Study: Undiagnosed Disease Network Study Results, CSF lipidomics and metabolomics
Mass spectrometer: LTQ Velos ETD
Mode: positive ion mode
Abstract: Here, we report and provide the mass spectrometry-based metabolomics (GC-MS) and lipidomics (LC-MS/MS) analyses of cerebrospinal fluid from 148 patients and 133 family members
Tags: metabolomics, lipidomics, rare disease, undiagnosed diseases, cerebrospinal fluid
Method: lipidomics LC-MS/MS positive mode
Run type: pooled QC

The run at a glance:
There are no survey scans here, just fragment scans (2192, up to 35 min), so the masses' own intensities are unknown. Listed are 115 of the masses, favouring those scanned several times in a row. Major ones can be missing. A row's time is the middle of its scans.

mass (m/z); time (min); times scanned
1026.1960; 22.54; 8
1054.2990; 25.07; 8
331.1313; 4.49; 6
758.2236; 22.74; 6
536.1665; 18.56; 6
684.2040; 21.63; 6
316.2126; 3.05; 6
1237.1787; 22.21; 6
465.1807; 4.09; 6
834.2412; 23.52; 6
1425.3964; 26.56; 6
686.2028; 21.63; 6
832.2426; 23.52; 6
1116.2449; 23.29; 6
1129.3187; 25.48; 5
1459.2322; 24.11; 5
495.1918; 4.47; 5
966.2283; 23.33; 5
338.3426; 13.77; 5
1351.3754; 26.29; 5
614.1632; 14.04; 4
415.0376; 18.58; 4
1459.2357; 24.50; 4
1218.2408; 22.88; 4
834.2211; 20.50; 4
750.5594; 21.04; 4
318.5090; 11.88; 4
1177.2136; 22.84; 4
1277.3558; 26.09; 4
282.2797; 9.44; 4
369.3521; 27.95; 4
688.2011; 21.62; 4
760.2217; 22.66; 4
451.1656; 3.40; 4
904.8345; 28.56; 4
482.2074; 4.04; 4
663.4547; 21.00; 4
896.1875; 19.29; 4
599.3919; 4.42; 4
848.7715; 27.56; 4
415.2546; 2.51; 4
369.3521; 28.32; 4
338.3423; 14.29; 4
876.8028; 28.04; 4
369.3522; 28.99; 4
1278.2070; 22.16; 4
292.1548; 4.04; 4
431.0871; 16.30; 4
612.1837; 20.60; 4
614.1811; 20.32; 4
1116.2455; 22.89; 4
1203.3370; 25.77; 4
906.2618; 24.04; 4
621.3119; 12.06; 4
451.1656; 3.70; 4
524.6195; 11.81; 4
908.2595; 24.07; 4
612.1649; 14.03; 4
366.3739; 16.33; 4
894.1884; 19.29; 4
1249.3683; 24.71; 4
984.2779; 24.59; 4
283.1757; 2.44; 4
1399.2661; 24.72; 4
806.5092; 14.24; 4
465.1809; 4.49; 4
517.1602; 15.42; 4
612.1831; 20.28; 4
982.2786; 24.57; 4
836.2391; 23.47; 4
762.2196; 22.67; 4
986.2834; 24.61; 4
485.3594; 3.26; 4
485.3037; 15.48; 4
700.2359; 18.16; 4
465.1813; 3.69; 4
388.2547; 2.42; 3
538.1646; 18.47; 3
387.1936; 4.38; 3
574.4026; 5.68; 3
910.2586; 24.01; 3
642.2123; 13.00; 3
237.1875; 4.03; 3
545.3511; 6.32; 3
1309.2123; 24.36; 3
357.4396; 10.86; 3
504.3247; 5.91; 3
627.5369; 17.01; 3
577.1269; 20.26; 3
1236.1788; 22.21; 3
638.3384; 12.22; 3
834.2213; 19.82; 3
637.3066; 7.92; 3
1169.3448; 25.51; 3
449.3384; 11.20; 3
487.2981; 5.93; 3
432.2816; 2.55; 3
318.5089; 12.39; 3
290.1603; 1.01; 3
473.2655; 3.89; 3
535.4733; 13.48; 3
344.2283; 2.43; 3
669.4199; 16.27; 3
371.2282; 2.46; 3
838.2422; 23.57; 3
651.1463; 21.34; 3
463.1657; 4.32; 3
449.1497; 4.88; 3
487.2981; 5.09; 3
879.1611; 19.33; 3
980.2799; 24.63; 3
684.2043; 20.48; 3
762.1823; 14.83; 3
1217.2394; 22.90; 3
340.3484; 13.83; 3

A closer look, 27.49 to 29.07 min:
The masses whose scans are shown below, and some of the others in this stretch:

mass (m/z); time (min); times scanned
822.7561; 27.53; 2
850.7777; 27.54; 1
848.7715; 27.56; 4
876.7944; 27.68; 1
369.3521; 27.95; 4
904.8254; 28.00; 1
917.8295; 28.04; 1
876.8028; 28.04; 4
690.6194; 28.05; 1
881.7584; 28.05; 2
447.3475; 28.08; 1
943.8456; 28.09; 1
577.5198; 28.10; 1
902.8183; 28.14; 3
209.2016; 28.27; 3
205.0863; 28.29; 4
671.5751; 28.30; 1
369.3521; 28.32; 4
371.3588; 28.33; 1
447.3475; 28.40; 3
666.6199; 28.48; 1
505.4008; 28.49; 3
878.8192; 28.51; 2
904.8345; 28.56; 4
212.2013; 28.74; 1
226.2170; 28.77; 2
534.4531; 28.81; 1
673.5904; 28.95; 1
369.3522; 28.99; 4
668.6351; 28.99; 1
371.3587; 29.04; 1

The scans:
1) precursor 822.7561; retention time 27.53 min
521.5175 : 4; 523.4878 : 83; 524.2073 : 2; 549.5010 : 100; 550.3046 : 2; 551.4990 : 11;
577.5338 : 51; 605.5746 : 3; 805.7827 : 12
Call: The ion is C51H100NO6+. Some main peaks are unassigned, so the spectrum may be mixed.

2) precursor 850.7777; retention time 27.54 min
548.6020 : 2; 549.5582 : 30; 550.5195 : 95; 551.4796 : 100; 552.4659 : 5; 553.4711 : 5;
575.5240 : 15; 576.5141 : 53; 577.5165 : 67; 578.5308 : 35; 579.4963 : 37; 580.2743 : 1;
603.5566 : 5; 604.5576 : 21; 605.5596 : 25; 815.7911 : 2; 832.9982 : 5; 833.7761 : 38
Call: Tentative composition C53H102NO6+. The selected precursor is its M+2 isotope peak.

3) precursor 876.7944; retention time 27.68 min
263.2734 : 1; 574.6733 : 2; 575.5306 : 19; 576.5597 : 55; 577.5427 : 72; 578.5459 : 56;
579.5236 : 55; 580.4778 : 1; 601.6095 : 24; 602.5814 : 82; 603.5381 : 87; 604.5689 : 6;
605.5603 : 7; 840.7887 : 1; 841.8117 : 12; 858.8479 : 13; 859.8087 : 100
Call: Tentative composition C55H104NO6+. The selected precursor is its M+2 isotope peak.

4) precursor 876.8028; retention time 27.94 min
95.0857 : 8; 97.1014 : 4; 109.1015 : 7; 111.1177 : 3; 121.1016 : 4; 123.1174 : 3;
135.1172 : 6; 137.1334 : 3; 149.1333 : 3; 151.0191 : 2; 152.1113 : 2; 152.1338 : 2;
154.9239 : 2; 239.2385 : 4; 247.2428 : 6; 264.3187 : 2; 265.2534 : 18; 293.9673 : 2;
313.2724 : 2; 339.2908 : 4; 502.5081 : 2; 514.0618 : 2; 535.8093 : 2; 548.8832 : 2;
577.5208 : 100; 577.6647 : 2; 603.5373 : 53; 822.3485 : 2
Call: [M+NH4]+ of TG 52:2, C55H102O6 (rule-based lipid annotation).
Fragment ions:
- m/z 95.0857 C7H11+
- m/z 97.1014 C7H13+
- m/z 109.1015 C8H13+
- m/z 121.1016 C9H13+
- m/z 135.1172 C10H15+
- m/z 247.2428 C18H31+
- m/z 265.2534 C18H33O+
- m/z 577.5208 C37H69O4+
- m/z 603.5373 C39H71O4+

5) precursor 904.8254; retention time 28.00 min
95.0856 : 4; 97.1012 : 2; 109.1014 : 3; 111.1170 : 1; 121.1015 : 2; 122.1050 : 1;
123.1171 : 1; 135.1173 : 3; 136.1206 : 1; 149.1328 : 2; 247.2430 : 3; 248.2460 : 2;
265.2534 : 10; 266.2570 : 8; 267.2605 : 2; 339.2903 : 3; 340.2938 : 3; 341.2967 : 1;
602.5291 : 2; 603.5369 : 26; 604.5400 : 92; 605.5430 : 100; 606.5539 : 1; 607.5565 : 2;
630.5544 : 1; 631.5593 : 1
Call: Tentative composition C57H108NO6+. The selected precursor is its M+2 isotope peak.

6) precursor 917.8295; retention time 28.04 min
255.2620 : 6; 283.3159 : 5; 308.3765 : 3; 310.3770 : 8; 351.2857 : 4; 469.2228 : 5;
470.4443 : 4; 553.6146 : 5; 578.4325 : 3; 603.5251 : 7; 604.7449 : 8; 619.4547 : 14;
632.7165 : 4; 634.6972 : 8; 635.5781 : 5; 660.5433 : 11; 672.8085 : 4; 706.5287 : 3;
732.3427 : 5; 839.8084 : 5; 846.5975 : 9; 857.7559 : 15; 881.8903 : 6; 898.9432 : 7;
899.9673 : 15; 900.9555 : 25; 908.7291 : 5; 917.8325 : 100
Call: Tentative composition C57H109N2O6+. Another ion of the same compound would help confirm this.

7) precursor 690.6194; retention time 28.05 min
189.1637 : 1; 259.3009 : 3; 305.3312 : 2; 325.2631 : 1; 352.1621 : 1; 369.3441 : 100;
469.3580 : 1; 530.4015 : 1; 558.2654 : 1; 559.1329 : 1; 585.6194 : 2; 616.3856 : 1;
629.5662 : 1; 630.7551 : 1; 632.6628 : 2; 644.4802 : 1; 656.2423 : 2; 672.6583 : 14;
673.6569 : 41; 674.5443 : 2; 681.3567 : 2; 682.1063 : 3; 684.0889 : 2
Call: Tentative composition C47H80NO2+. This scan alone may not settle the call. Some main peaks are unassigned, so the spectrum may be mixed.

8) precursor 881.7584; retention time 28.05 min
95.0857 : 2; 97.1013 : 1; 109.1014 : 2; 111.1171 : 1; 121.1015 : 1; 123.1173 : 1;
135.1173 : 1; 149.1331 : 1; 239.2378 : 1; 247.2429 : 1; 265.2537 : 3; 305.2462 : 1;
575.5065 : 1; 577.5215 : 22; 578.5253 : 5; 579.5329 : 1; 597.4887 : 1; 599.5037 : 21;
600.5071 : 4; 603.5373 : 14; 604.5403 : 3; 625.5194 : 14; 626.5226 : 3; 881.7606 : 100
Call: Elutes with scan 4, and together they fit one molecule, C55H102O6, as [M+NH4]+ there and [M+Na]+ here. That would make the ion C55H102NaO6+.
Fragment ions:
- m/z 95.0857 C7H11+
- m/z 97.1013 C7H13+
- m/z 109.1014 C8H13+
- m/z 121.1015 C9H13+
- m/z 135.1173 C10H15+
- m/z 239.2378 C16H31O+
- m/z 247.2429 C18H31+
- m/z 265.2537 C18H33O+
- m/z 575.5065 C37H67O4+
- m/z 577.5215 C37H69O4+
- m/z 603.5373 C39H71O4+
- m/z 625.5194 C39H70NaO4+
- m/z 881.7606 C55H102NaO6+ precursor

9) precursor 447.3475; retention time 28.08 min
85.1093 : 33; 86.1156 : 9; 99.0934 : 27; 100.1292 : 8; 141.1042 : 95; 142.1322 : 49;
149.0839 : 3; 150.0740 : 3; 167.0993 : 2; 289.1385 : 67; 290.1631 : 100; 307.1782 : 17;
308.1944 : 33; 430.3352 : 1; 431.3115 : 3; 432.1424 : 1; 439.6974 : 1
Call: Tentative composition C28H47O4+. This scan alone may not settle the call. Some main peaks are unassigned, so the spectrum may be mixed.

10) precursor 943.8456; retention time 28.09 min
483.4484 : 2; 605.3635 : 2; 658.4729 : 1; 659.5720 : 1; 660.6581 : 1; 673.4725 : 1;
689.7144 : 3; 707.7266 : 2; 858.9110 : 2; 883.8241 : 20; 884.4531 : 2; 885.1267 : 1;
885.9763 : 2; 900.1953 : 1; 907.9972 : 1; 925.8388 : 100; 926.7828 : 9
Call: Tentative composition C59H111N2O6+. Another ion of the same compound would help confirm this.
Fragment ions:
- m/z 883.8241 C57H107N2O4+
- m/z 925.8388 C59H109N2O5+

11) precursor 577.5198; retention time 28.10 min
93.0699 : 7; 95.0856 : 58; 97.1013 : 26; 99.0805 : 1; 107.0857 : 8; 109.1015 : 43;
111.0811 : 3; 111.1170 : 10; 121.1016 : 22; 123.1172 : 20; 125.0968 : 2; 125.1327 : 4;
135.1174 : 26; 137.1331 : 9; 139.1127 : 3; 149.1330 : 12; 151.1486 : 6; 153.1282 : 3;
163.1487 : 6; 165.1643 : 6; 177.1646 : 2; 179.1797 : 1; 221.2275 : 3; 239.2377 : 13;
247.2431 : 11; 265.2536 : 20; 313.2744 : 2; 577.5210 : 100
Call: The ion is C37H69O4+. Likely class: Glycerolipids.
Fragment ions:
- m/z 93.0699 C7H9+
- m/z 95.0856 C7H11+
- m/z 97.1013 C7H13+
- m/z 107.0857 C8H11+
- m/z 109.1015 C8H13+
- m/z 111.0811 C7H11O+
- m/z 111.1170 C8H15+
- m/z 121.1016 C9H13+
- m/z 123.1172 C9H15+
- m/z 125.1327 C9H17+
- m/z 135.1174 C10H15+
- m/z 137.1331 C10H17+
- m/z 139.1127 C9H15O+
- m/z 149.1330 C11H17+
- m/z 151.1486 C11H19+
- m/z 153.1282 C10H17O+
- m/z 163.1487 C12H19+
- m/z 165.1643 C12H21+
- m/z 177.1646 C13H21+
- m/z 221.2275 C16H29+
- m/z 239.2377 C16H31O+
- m/z 247.2431 C18H31+
- m/z 265.2536 C18H33O+
- m/z 577.5210 C37H69O4+ precursor

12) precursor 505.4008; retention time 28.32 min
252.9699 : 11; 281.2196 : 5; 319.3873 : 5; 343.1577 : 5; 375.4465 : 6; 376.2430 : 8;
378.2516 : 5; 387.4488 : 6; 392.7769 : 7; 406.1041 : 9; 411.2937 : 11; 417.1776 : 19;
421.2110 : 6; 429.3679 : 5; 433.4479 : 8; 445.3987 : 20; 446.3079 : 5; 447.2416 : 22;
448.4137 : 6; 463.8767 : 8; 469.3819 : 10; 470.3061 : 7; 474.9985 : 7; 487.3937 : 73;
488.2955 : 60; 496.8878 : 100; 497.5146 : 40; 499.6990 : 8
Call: Tentative composition C30H53N2O4+. This scan alone may not settle the call.

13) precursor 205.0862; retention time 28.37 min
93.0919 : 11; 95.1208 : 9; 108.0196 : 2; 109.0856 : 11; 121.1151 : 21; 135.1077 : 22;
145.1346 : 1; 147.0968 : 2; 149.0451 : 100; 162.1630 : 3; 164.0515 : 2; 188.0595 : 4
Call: Tentative composition C12H13O3+. This scan alone may not settle the call. Some main peaks are unassigned, so the spectrum may be mixed.

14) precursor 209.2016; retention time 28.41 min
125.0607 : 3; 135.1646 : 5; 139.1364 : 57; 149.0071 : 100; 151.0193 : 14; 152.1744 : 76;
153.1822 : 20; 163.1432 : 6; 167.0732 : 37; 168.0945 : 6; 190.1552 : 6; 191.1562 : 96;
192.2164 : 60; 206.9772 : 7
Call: The ion is C13H25N2+. This scan alone may not settle the call.

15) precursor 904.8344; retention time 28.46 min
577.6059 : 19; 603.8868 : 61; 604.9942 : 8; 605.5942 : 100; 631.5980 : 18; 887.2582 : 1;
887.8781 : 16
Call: The ion is C57H110NO6+. This scan alone may not settle the call.

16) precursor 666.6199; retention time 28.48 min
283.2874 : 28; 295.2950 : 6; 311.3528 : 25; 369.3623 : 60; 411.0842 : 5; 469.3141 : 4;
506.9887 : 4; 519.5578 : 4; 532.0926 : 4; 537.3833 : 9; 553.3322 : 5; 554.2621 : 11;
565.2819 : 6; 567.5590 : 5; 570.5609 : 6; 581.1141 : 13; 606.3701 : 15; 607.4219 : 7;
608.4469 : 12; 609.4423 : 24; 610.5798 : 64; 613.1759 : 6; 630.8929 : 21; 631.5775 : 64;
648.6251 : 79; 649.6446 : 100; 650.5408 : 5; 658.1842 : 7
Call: Tentative composition C45H80NO2+.

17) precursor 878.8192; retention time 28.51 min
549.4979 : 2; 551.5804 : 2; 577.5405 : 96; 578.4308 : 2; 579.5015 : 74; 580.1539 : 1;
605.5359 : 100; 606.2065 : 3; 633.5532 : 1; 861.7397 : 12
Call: Tentative composition C55H108NO6+.

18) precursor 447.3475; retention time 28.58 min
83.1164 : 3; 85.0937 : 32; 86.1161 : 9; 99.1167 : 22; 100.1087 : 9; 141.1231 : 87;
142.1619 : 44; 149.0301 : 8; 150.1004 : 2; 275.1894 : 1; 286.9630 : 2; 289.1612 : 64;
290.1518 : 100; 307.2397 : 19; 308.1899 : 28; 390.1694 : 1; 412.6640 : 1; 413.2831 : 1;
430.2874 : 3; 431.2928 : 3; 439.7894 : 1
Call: Tentative composition C28H47O4+. Some main peaks are unassigned, so the spectrum may be mixed.

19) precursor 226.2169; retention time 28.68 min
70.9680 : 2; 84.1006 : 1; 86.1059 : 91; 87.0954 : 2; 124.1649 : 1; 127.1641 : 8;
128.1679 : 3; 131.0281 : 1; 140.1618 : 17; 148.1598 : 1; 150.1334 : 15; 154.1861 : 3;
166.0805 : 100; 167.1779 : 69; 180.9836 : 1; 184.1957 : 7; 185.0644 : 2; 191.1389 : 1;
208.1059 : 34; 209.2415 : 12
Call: Tentative composition C14H28NO+. This scan alone may not settle the call.

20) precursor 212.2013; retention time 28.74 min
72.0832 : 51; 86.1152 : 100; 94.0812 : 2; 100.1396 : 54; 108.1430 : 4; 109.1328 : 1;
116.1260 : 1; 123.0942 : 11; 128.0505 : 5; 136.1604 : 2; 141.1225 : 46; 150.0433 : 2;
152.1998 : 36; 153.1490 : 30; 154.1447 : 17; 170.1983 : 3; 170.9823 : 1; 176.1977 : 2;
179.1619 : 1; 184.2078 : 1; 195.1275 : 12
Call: Tentative composition C13H26NO+. This scan alone may not settle the call. Some main peaks are unassigned, so the spectrum may be mixed.

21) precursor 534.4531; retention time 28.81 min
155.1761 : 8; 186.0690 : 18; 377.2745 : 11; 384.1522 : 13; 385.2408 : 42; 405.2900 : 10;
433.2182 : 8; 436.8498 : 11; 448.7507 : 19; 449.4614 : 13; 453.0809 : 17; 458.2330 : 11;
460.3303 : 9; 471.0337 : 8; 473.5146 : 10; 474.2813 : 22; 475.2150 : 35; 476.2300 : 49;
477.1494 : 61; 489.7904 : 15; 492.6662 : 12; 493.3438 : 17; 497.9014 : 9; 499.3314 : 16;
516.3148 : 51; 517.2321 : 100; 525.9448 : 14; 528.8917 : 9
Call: Tentative composition C33H60NO4+. This scan alone may not settle the call.

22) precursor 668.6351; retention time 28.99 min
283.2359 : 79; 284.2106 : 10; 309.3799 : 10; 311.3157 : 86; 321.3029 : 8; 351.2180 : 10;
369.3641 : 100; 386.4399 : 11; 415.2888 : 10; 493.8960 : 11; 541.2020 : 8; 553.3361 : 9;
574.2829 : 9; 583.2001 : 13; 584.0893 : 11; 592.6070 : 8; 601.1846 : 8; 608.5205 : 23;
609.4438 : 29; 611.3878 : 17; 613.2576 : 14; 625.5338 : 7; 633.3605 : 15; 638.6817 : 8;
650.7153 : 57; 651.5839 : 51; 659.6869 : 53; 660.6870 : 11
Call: Tentative composition C45H82NO2+. This scan alone may not settle the call.

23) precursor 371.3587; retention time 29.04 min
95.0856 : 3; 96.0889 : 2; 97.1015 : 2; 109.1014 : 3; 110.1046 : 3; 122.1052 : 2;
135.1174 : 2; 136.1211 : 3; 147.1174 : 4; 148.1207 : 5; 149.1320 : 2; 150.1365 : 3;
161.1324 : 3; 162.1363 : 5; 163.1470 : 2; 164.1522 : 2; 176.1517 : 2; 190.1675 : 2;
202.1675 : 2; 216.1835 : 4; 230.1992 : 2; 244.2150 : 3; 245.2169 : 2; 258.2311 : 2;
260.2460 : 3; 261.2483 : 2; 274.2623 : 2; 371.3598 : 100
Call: Small ions: 147.1174 C11H15+, 135.1174 C10H15+, 109.1014 C8H13+, 97.1015 C7H13+, 95.0856 C7H11+.

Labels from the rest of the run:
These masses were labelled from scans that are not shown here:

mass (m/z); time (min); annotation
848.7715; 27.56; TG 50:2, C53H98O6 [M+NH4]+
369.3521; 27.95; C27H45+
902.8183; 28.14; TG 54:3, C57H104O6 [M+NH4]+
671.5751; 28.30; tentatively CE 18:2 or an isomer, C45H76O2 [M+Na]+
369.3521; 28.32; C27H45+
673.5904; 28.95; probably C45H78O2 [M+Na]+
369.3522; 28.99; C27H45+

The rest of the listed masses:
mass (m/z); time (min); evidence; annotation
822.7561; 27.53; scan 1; probably C51H100NO6+ (the spectrum may be mixed)
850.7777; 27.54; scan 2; perhaps an isotope peak of C53H102NO6+
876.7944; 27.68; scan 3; perhaps an isotope peak of C55H104NO6+
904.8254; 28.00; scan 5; perhaps an isotope peak of C57H108NO6+
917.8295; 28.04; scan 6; tentatively C57H109N2O6+
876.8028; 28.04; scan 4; TG 52:2, C55H102O6 [M+NH4]+
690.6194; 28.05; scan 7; tentatively C47H80NO2+ (the spectrum may be mixed)
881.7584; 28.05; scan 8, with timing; probably [M+Na]+ of the molecule that gives 876.8028 (TG 52:2)
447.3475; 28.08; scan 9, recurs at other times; tentatively C28H47O4+ (the spectrum may be mixed) (perhaps background, or a peak's tail)
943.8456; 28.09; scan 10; tentatively C59H111N2O6+
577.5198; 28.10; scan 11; C37H69O4+
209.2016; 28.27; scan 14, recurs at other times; probably C13H25N2+ (perhaps background, or a peak's tail)
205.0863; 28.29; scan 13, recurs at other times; tentatively C12H13O3+ (the spectrum may be mixed) (perhaps background, or a peak's tail)
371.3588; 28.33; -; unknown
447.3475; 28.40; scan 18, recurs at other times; tentatively C28H47O4+ (the spectrum may be mixed) (perhaps background, or a peak's tail)
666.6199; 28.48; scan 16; tentatively C45H80NO2+
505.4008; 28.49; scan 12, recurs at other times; tentatively C30H53N2O4+ (perhaps background, or a peak's tail)
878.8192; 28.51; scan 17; tentatively C55H108NO6+
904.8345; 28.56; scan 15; probably C57H110NO6+
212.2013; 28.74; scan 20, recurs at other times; tentatively C13H26NO+ (the spectrum may be mixed) (perhaps background, or a peak's tail)
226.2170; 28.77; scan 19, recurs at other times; tentatively C14H28NO+ (perhaps background, or a peak's tail)
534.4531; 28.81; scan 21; tentatively C33H60NO4+
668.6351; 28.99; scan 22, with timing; probably [M+NH4]+ of the molecule that gives 673.5904 (C45H78O2)
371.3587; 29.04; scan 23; unknown

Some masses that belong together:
- At 28.04 min, 2 masses probably come from one molecule, TG 52:2 (C55H102O6): 876.8028 [M+NH4]+ and 881.7584 [M+Na]+.
- At 28.95 min, 2 masses probably come from one molecule, C45H78O2: 673.5904 [M+Na]+ and 668.6351 [M+NH4]+.